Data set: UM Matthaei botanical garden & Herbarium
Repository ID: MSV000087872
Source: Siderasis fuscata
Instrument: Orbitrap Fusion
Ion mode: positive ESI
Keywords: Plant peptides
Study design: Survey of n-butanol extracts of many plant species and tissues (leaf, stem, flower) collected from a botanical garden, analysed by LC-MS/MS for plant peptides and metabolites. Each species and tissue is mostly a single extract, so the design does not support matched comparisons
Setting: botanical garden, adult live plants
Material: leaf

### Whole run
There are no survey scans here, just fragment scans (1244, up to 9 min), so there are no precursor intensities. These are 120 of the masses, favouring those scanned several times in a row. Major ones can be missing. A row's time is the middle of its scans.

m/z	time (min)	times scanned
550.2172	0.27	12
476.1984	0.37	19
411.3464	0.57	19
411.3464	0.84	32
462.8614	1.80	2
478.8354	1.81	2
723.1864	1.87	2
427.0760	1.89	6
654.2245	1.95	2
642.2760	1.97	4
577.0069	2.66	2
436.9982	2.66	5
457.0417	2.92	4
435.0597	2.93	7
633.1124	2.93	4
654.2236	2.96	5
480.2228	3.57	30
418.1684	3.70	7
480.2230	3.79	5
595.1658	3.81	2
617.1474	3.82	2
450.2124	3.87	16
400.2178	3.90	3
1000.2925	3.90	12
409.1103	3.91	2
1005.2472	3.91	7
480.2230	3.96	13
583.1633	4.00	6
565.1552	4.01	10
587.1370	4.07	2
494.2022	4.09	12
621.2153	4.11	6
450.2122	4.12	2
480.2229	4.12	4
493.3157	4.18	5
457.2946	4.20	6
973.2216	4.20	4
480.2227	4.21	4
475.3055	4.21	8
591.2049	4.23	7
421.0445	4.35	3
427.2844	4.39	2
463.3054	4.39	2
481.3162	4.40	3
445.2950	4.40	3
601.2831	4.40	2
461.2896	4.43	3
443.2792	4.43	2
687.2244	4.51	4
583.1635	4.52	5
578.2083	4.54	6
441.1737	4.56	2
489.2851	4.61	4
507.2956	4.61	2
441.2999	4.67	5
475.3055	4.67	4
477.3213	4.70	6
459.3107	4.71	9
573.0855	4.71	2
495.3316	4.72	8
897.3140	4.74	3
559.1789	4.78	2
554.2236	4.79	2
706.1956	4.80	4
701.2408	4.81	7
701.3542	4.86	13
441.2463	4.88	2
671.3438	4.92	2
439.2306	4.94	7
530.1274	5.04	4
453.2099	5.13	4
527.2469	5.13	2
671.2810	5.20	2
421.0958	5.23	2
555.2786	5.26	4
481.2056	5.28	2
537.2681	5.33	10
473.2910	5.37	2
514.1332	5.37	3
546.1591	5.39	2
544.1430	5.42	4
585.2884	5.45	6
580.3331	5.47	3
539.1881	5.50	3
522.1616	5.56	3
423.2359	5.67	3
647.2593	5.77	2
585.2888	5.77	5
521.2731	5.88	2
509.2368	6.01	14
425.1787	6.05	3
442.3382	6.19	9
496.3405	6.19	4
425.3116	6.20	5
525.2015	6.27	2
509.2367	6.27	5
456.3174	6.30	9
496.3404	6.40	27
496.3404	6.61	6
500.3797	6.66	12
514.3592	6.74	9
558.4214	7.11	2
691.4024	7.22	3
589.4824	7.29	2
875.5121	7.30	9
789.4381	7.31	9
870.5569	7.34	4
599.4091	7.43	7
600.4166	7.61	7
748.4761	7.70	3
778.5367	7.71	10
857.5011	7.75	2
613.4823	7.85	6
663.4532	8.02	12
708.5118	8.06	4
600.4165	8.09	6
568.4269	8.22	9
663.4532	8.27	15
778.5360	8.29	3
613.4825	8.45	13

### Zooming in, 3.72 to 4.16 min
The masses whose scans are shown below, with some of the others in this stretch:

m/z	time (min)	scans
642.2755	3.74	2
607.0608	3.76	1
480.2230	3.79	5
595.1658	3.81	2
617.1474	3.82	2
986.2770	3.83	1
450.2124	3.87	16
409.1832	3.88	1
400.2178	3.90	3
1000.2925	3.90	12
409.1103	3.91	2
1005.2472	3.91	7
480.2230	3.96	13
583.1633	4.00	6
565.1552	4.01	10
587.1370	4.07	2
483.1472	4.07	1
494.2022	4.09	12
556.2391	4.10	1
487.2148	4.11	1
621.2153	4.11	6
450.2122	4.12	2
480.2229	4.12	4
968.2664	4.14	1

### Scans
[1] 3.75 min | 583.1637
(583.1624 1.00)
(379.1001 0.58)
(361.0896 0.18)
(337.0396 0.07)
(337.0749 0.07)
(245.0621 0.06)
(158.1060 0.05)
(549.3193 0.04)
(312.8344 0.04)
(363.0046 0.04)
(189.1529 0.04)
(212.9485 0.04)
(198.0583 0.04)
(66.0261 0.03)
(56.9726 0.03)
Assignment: Tentatively COc1cc(C=CC(=O)OC2C(O)C(CO)OC2(CO)OC2OC(COC(C)=O)C(O)C(O)C2O)ccc1O or a related isomer (C24H32O15, [M+Na]+). Likely class: Cinnamic acids and derivatives.
Peak formulas, by exact mass: 337.0749: C10H18NaO11+; 361.0896: C16H18NaO8+; 379.1001: C16H20NaO9+; 583.1624: precursor
Chance of each structure for C24H32O15 [M+Na]+: COc1cc(C=CC(=O)OC2C(O)C(CO)OC2(CO)OC2OC(COC(C)=O)C(O)C(O)C2O)ccc1O: 0.18; COc1cc(C=CC(=O)OCC2OC(CO)(OC3OC(COC(C)=O)C(O)C(O)C3O)C(O)C2O)ccc1O: 0.09; COc1cc(C=CC(=O)OC2C(O)C(CO)OC2(CO)OC2OC(CO)C(O)C(O)C2OC(C)=O)ccc1O (in silico): 0.06; none of these: 0.67

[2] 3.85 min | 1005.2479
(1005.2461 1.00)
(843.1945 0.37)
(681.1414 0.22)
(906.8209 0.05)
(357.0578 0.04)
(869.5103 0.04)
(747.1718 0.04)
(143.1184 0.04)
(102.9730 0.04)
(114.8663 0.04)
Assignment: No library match. Formula: undetermined. Precursor loses C6H10O5 to 843.1945, C12H20O10 to 681.1414. Low-mass fragments fit 143.1184 C7H15N2O+.

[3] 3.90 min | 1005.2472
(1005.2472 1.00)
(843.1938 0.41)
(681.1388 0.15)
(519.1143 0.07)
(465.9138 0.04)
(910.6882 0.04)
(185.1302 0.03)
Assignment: Best ion formula, uncertain: C43H50NaO26+. Another ion of the same compound would help confirm this.
Peak formulas, by exact mass: 681.1388: C22H33O24+; 843.1938: C37H40NaO21+; 1005.2472: precursor

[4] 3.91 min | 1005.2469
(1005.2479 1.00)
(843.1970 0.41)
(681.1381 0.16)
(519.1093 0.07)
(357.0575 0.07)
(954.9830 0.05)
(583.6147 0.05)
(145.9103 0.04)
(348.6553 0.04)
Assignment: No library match. Formula: undetermined. Precursor loses C6H10O5 to 843.1970, C12H20O10 to 681.1381.

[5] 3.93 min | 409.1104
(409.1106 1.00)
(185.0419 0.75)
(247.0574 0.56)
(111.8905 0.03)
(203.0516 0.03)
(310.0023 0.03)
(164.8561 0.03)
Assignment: Tentatively Sinapoylhexoside, COc1cc(C=CC(=O)OC2OC(CO)C(O)C(O)C2O)cc(OC)c1O or a related isomer (C17H22O10, [M+Na]+).
Peak formulas, by exact mass: 185.0419: C6H10NaO5+; 247.0574: C11H12NaO5+; 409.1106: precursor
Chance of each structure for C17H22O10 [M+Na]+: Sinapoylhexoside, COc1cc(C=CC(=O)OC2OC(CO)C(O)C(O)C2O)cc(OC)c1O: 0.13; Sinapic acid O-glucoside, COc1cc(C=CC(=O)O)cc(OC)c1OC1OC(CO)C(O)C(O)C1O: 0.07; none of these: 0.80

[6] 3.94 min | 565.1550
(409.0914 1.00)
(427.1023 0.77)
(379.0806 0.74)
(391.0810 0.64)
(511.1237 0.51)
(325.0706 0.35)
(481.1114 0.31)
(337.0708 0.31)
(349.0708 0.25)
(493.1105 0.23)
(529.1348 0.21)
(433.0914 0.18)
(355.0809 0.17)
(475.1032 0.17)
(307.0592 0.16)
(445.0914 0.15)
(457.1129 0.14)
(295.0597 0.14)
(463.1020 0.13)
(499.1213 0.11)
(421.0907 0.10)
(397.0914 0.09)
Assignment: Composition C26H29O14+; not identified further. Likely class: Flavonoids.
Peak formulas, by exact mass: 295.0597: C17H11O5+; 307.0592: C18H11O5+; 325.0706: C18H13O6+; 337.0708: C19H13O6+; 355.0809: C19H15O7+; 397.0914: C21H17O8+; 421.0907: C23H17O8+; 427.1023: C22H19O9+; 433.0914: C24H17O8+; 445.0914: C25H17O8+; 457.1129: C23H21O10+; 463.1020: C25H19O9+; 475.1032: C26H19O9+; 481.1114: C25H21O10+; 511.1237: C26H23O11+ (loss of 3 H2O); 529.1348: C26H25O12+ (loss of 2 H2O)

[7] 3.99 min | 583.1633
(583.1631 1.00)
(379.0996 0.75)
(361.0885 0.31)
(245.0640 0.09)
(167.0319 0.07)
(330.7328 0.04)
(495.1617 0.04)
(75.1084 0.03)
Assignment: Tentatively COc1cc(C=CC(=O)OC2C(O)C(CO)OC2(CO)OC2OC(COC(C)=O)C(O)C(O)C2O)ccc1O or a related isomer (C24H32O15, [M+Na]+). Likely class: Cinnamic acids and derivatives.
Peak formulas, by exact mass: 167.0319: C6H8NaO4+; 245.0640: C8H14NaO7+; 361.0885: C16H18NaO8+; 379.0996: C16H20NaO9+; 583.1631: precursor
Chance of each structure for C24H32O15 [M+Na]+: COc1cc(C=CC(=O)OC2C(O)C(CO)OC2(CO)OC2OC(COC(C)=O)C(O)C(O)C2O)ccc1O: 0.18; COc1cc(C=CC(=O)OCC2OC(CO)(OC3OC(COC(C)=O)C(O)C(O)C3O)C(O)C2O)ccc1O: 0.09; COc1cc(C=CC(=O)OC2C(O)C(CO)OC2(CO)OC2OC(CO)C(O)C(O)C2OC(C)=O)ccc1O (in silico): 0.06; none of these: 0.67

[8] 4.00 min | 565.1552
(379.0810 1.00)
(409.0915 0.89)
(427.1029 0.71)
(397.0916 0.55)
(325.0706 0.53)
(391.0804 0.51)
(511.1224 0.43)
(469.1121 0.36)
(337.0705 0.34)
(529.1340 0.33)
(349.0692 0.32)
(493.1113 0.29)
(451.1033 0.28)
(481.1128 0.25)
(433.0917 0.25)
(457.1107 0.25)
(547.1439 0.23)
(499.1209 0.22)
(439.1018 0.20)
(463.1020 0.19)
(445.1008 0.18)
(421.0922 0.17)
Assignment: Composition C26H29O14+; not identified further. Likely class: Flavonoids.
Peak formulas, by exact mass: 325.0706: C18H13O6+; 337.0705: C19H13O6+; 397.0916: C21H17O8+; 421.0922: C23H17O8+; 427.1029: C22H19O9+; 433.0917: C24H17O8+; 439.1018: C23H19O9+; 451.1033: C24H19O9+; 463.1020: C25H19O9+; 469.1121: C24H21O10+; 481.1128: C25H21O10+; 493.1113: C26H21O10+; 511.1224: C26H23O11+ (loss of 3 H2O); 529.1340: C26H25O12+ (loss of 2 H2O); 547.1439: C26H27O13+ (loss of H2O)

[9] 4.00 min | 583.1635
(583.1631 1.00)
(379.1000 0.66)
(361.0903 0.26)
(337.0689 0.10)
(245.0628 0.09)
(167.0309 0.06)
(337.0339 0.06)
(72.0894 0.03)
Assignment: Tentatively COc1cc(C=CC(=O)OC2C(O)C(CO)OC2(CO)OC2OC(COC(C)=O)C(O)C(O)C2O)ccc1O or a related isomer (C24H32O15, [M+Na]+). Likely class: Cinnamic acids and derivatives.
Peak formulas, by exact mass: 167.0309: C6H8NaO4+; 245.0628: C8H14NaO7+; 379.1000: C16H20NaO9+; 583.1631: precursor
Chance of each structure for C24H32O15 [M+Na]+: COc1cc(C=CC(=O)OC2C(O)C(CO)OC2(CO)OC2OC(COC(C)=O)C(O)C(O)C2O)ccc1O: 0.18; COc1cc(C=CC(=O)OCC2OC(CO)(OC3OC(COC(C)=O)C(O)C(O)C3O)C(O)C2O)ccc1O: 0.09; COc1cc(C=CC(=O)OC2C(O)C(CO)OC2(CO)OC2OC(CO)C(O)C(O)C2OC(C)=O)ccc1O (in silico): 0.06; none of these: 0.67

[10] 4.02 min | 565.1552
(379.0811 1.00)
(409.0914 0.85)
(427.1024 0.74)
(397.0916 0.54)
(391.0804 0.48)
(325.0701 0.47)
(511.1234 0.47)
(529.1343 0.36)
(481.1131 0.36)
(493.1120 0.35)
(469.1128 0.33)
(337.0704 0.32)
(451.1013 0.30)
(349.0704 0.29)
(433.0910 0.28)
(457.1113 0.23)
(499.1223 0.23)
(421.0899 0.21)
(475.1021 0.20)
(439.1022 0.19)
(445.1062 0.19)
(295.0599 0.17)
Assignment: Composition C26H29O14+; not identified further. Likely class: Flavonoids.
Peak formulas, by exact mass: 295.0599: C17H11O5+; 325.0701: C18H13O6+; 337.0704: C19H13O6+; 397.0916: C21H17O8+; 427.1024: C22H19O9+; 433.0910: C24H17O8+; 439.1022: C23H19O9+; 451.1013: C24H19O9+; 457.1113: C23H21O10+; 469.1128: C24H21O10+; 475.1021: C26H19O9+; 481.1131: C25H21O10+; 493.1120: C26H21O10+; 499.1223: C25H23O11+; 511.1234: C26H23O11+ (loss of 3 H2O); 529.1343: C26H25O12+ (loss of 2 H2O)

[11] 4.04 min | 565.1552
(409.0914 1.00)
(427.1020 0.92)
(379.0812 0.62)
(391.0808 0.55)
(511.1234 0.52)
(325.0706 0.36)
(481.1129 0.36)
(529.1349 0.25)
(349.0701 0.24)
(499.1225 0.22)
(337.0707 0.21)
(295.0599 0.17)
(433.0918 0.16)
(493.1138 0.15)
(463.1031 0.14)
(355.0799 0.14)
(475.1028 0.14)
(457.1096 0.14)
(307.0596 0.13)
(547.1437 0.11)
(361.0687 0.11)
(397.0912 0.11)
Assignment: C26H28O14, seen as [M+H]+. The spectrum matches Isoschaftoside, O=c1cc(-c2ccc(O)cc2)oc2c(C3OC(CO)C(O)C(O)C3O)c(O)c(C3OCC(O)C(O)C3O)c(O)c12 (MSI level 2). The isomer Schaftoside (O=c1cc(-c2ccc(O)cc2)oc2c(C3OCC(O)C(O)C3O)c(O)c(C3OC(CO)C(O)C(O)C3O)c(O)c12) fits about as well. Class: Flavonoids.
Peak formulas, by exact mass: 295.0599: C17H11O5+; 307.0596: C18H11O5+; 325.0706: C18H13O6+; 337.0707: C19H13O6+; 355.0799: C19H15O7+; 427.1020: C22H19O9+; 433.0918: C24H17O8+; 463.1031: C25H19O9+; 475.1028: C26H19O9+; 481.1129: C25H21O10+; 493.1138: C26H21O10+; 499.1225: C25H23O11+; 511.1234: C26H23O11+ (loss of 3 H2O); 529.1349: C26H25O12+ (loss of 2 H2O)

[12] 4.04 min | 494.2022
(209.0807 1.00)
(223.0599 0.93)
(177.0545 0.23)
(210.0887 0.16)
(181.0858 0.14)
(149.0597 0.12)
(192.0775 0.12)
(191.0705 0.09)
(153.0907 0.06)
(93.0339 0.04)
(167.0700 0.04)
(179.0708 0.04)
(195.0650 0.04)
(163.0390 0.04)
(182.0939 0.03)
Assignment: Likely formula C24H28O10 ([M+NH4]+, ion C24H32NO10+).
Peak formulas, by exact mass: 93.0339: C6H5O+; 149.0597: C9H9O2+; 153.0907: C9H13O2+; 177.0545: C10H9O3+; 181.0858: C10H13O3+; 191.0705: C11H11O3+; 192.0775: C11H12O3+•; 209.0807: C11H13O4+; 210.0887: C11H14O4+•; 223.0599: C11H11O5+
Chance of each structure for C24H28O10 [M+NH4]+: COc1cc(C(=O)C(COC(C)=O)Oc2c(OC)cc(C)cc2OC)cc(OC)c1OC(C)=O: 0.08; COc1cc(C(OC(C)=O)C(C)Oc2c(OC)cc(C=CC(=O)O)cc2OC)cc(OC)c1O (in silico): 0.04; none of these: 0.88

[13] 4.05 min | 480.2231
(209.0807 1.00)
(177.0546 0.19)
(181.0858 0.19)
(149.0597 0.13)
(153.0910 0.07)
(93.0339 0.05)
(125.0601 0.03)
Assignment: Likely formula C24H30O9 ([M+NH4]+, ion C24H34NO9+).
Peak formulas, by exact mass: 93.0339: C6H5O+; 149.0597: C9H9O2+; 153.0910: C9H13O2+; 177.0546: C10H9O3+; 181.0858: C10H13O3+; 209.0807: C11H13O4+

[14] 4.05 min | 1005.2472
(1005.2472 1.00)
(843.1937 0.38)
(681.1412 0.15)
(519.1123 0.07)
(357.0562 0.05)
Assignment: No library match. Formula: undetermined. Precursor loses C6H10O5 to 843.1937, C12H20O10 to 681.1412.

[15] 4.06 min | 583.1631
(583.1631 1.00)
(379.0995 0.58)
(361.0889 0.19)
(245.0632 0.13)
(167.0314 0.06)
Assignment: Tentatively COc1cc(C=CC(=O)OC2C(O)C(CO)OC2(CO)OC2OC(COC(C)=O)C(O)C(O)C2O)ccc1O or a related isomer (C24H32O15, [M+Na]+). Likely class: Cinnamic acids and derivatives.
Peak formulas, by exact mass: 167.0314: C6H8NaO4+; 245.0632: C8H14NaO7+; 361.0889: C16H18NaO8+; 379.0995: C16H20NaO9+; 583.1631: precursor
Chance of each structure for C24H32O15 [M+Na]+: COc1cc(C=CC(=O)OC2C(O)C(CO)OC2(CO)OC2OC(COC(C)=O)C(O)C(O)C2O)ccc1O: 0.18; COc1cc(C=CC(=O)OCC2OC(CO)(OC3OC(COC(C)=O)C(O)C(O)C3O)C(O)C2O)ccc1O: 0.09; COc1cc(C=CC(=O)OC2C(O)C(CO)OC2(CO)OC2OC(CO)C(O)C(O)C2OC(C)=O)ccc1O (in silico): 0.06; none of these: 0.67

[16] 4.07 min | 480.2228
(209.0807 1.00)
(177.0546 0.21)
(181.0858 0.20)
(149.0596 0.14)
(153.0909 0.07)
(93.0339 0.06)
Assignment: Likely formula C24H30O9 ([M+NH4]+, ion C24H34NO9+).
Peak formulas, by exact mass: 93.0339: C6H5O+; 149.0596: C9H9O2+; 153.0909: C9H13O2+; 177.0546: C10H9O3+; 181.0858: C10H13O3+; 209.0807: C11H13O4+

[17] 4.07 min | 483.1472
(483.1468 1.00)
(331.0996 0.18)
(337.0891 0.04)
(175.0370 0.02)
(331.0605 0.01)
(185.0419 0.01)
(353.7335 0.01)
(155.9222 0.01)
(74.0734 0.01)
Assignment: Likely formula C20H28O12 ([M+Na]+, ion C20H28NaO12+). Likely class: Organooxygen compounds.
Peak formulas, by exact mass: 175.0370: C8H8NaO3+; 185.0419: C6H10NaO5+; 331.0996: C12H20NaO9+; 337.0891: C14H18NaO8+; 483.1468: precursor
Chance of each structure for C20H28O12 [M+Na]+: Methyl salicylate O-[rhamnosyl-(1->6)-glucoside], COC(=O)c1ccccc1OC1OC(COC2OC(C)C(O)C(O)C2O)C(O)C(O)C1O: 0.43; none of these: 0.57

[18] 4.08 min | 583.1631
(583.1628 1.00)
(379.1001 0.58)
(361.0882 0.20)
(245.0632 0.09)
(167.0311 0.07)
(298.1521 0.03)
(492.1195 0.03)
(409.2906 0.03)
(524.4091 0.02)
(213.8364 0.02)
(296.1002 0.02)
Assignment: Tentatively COc1cc(C=CC(=O)OC2C(O)C(CO)OC2(CO)OC2OC(COC(C)=O)C(O)C(O)C2O)ccc1O or a related isomer (C24H32O15, [M+Na]+). Likely class: Cinnamic acids and derivatives.
Peak formulas, by exact mass: 167.0311: C6H8NaO4+; 245.0632: C8H14NaO7+; 361.0882: C16H18NaO8+; 379.1001: C16H20NaO9+; 583.1628: precursor
Chance of each structure for C24H32O15 [M+Na]+: COc1cc(C=CC(=O)OC2C(O)C(CO)OC2(CO)OC2OC(COC(C)=O)C(O)C(O)C2O)ccc1O: 0.18; COc1cc(C=CC(=O)OCC2OC(CO)(OC3OC(COC(C)=O)C(O)C(O)C3O)C(O)C2O)ccc1O: 0.09; COc1cc(C=CC(=O)OC2C(O)C(CO)OC2(CO)OC2OC(CO)C(O)C(O)C2OC(C)=O)ccc1O (in silico): 0.06; none of these: 0.67

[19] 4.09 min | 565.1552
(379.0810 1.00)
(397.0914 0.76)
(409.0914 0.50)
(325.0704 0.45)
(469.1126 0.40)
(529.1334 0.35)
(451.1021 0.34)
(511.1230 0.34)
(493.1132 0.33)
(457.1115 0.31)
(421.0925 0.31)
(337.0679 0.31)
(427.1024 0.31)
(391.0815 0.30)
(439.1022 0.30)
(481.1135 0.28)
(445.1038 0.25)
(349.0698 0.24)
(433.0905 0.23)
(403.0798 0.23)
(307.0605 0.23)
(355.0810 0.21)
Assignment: Composition C26H29O14+; not identified further. Likely class: Flavonoids.
Peak formulas, by exact mass: 307.0605: C18H11O5+; 325.0704: C18H13O6+; 355.0810: C19H15O7+; 397.0914: C21H17O8+; 403.0798: C23H15O7+; 421.0925: C23H17O8+; 427.1024: C22H19O9+; 433.0905: C24H17O8+; 439.1022: C23H19O9+; 451.1021: C24H19O9+; 457.1115: C23H21O10+; 469.1126: C24H21O10+; 481.1135: C25H21O10+; 493.1132: C26H21O10+; 511.1230: C26H23O11+ (loss of 3 H2O); 529.1334: C26H25O12+ (loss of 2 H2O)

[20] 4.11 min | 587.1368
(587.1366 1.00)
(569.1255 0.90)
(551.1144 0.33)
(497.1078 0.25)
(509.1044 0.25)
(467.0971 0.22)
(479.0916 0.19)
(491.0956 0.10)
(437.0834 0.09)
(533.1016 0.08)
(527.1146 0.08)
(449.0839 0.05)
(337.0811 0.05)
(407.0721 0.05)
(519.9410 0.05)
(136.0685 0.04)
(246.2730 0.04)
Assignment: Elutes with scan 11, and together they fit one molecule, C26H28O14, as [M+H]+ there and [M+Na]+ here. Without that clue: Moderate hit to Schaftoside, O=c1cc(-c2ccc(O)cc2)oc2c(C3OCC(O)C(O)C3O)c(O)c(C3OC(CO)C(O)C(O)C3O)c(O)c12; C26H28O14 as [M+Na]+. The formula is firmer than the structure. Ambiguous: Isoschaftoside (O=c1cc(-c2ccc(O)cc2)oc2c(C3OC(CO)C(O)C(O)C3O)c(O)c(C3OCC(O)C(O)C3O)c(O)c12) fits too. (Phenylpropanoids and polyketides > Flavonoids).
Peak formulas, by exact mass: 407.0721: C20H16NaO8+; 437.0834: C21H18NaO9+; 449.0839: C22H18NaO9+; 509.1044: C24H22NaO11+ (loss of C2H6O3); 527.1146: C24H24NaO12+ (loss of C2H4O2); 569.1255: C26H26NaO13+ (loss of H2O); 587.1366: precursor

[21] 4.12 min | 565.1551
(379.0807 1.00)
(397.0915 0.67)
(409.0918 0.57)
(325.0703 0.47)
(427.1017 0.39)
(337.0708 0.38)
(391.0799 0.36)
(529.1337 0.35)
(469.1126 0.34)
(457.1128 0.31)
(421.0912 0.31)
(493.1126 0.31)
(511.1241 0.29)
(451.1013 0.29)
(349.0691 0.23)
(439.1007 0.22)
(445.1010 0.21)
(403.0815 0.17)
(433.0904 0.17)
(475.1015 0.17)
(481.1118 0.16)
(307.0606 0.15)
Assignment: Composition C26H29O14+; not identified further. Likely class: Flavonoids.
Peak formulas, by exact mass: 307.0606: C18H11O5+; 325.0703: C18H13O6+; 337.0708: C19H13O6+; 397.0915: C21H17O8+; 403.0815: C23H15O7+; 421.0912: C23H17O8+; 427.1017: C22H19O9+; 433.0904: C24H17O8+; 439.1007: C23H19O9+; 451.1013: C24H19O9+; 457.1128: C23H21O10+; 469.1126: C24H21O10+; 475.1015: C26H19O9+; 481.1118: C25H21O10+; 493.1126: C26H21O10+; 511.1241: C26H23O11+ (loss of 3 H2O); 529.1337: C26H25O12+ (loss of 2 H2O)

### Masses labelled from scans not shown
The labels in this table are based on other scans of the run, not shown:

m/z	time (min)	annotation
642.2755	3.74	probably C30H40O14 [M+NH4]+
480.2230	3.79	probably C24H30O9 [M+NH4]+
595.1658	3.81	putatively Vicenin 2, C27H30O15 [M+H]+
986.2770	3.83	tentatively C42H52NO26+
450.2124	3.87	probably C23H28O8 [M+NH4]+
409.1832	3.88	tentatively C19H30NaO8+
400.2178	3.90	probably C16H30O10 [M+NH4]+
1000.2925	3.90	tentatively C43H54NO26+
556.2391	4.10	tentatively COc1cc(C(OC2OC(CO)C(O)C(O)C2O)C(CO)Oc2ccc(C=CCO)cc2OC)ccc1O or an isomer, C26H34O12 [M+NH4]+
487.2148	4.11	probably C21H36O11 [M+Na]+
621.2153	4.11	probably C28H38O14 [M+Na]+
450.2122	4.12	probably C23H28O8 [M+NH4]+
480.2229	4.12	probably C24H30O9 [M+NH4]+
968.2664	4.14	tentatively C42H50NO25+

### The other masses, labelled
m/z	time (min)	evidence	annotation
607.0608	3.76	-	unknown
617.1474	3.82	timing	probably [M+Na]+ of the molecule that gives 595.1658 (putatively Vicenin 2)
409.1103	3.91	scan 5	tentatively Sinapoylhexoside or an isomer, C17H22O10 [M+Na]+
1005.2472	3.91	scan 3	tentatively C43H50NaO26+
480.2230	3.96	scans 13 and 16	probably C24H30O9 [M+NH4]+
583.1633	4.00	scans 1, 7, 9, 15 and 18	tentatively COc1cc(C=CC(=O)OC2C(O)C(CO)OC2(CO)OC2OC(COC(C)=O)C(O)C(O)C2O)ccc1O or an isomer, C24H32O15 [M+Na]+
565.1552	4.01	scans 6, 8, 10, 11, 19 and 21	putatively Isoschaftoside or an isomer, C26H28O14 [M+H]+
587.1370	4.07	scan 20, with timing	tentatively Schaftoside or an isomer, C26H28O14 [M+Na]+, though it may just be [M+Na]+ of the molecule that gives 565.1552 (putatively Isoschaftoside or an isomer)
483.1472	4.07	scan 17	probably C20H28O12 [M+Na]+
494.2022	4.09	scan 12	probably C24H28O10 [M+NH4]+

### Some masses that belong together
- At 3.81 min, 2 masses probably come from one molecule, putatively Vicenin 2 (C27H30O15): 595.1658 [M+H]+ and 617.1474 [M+Na]+.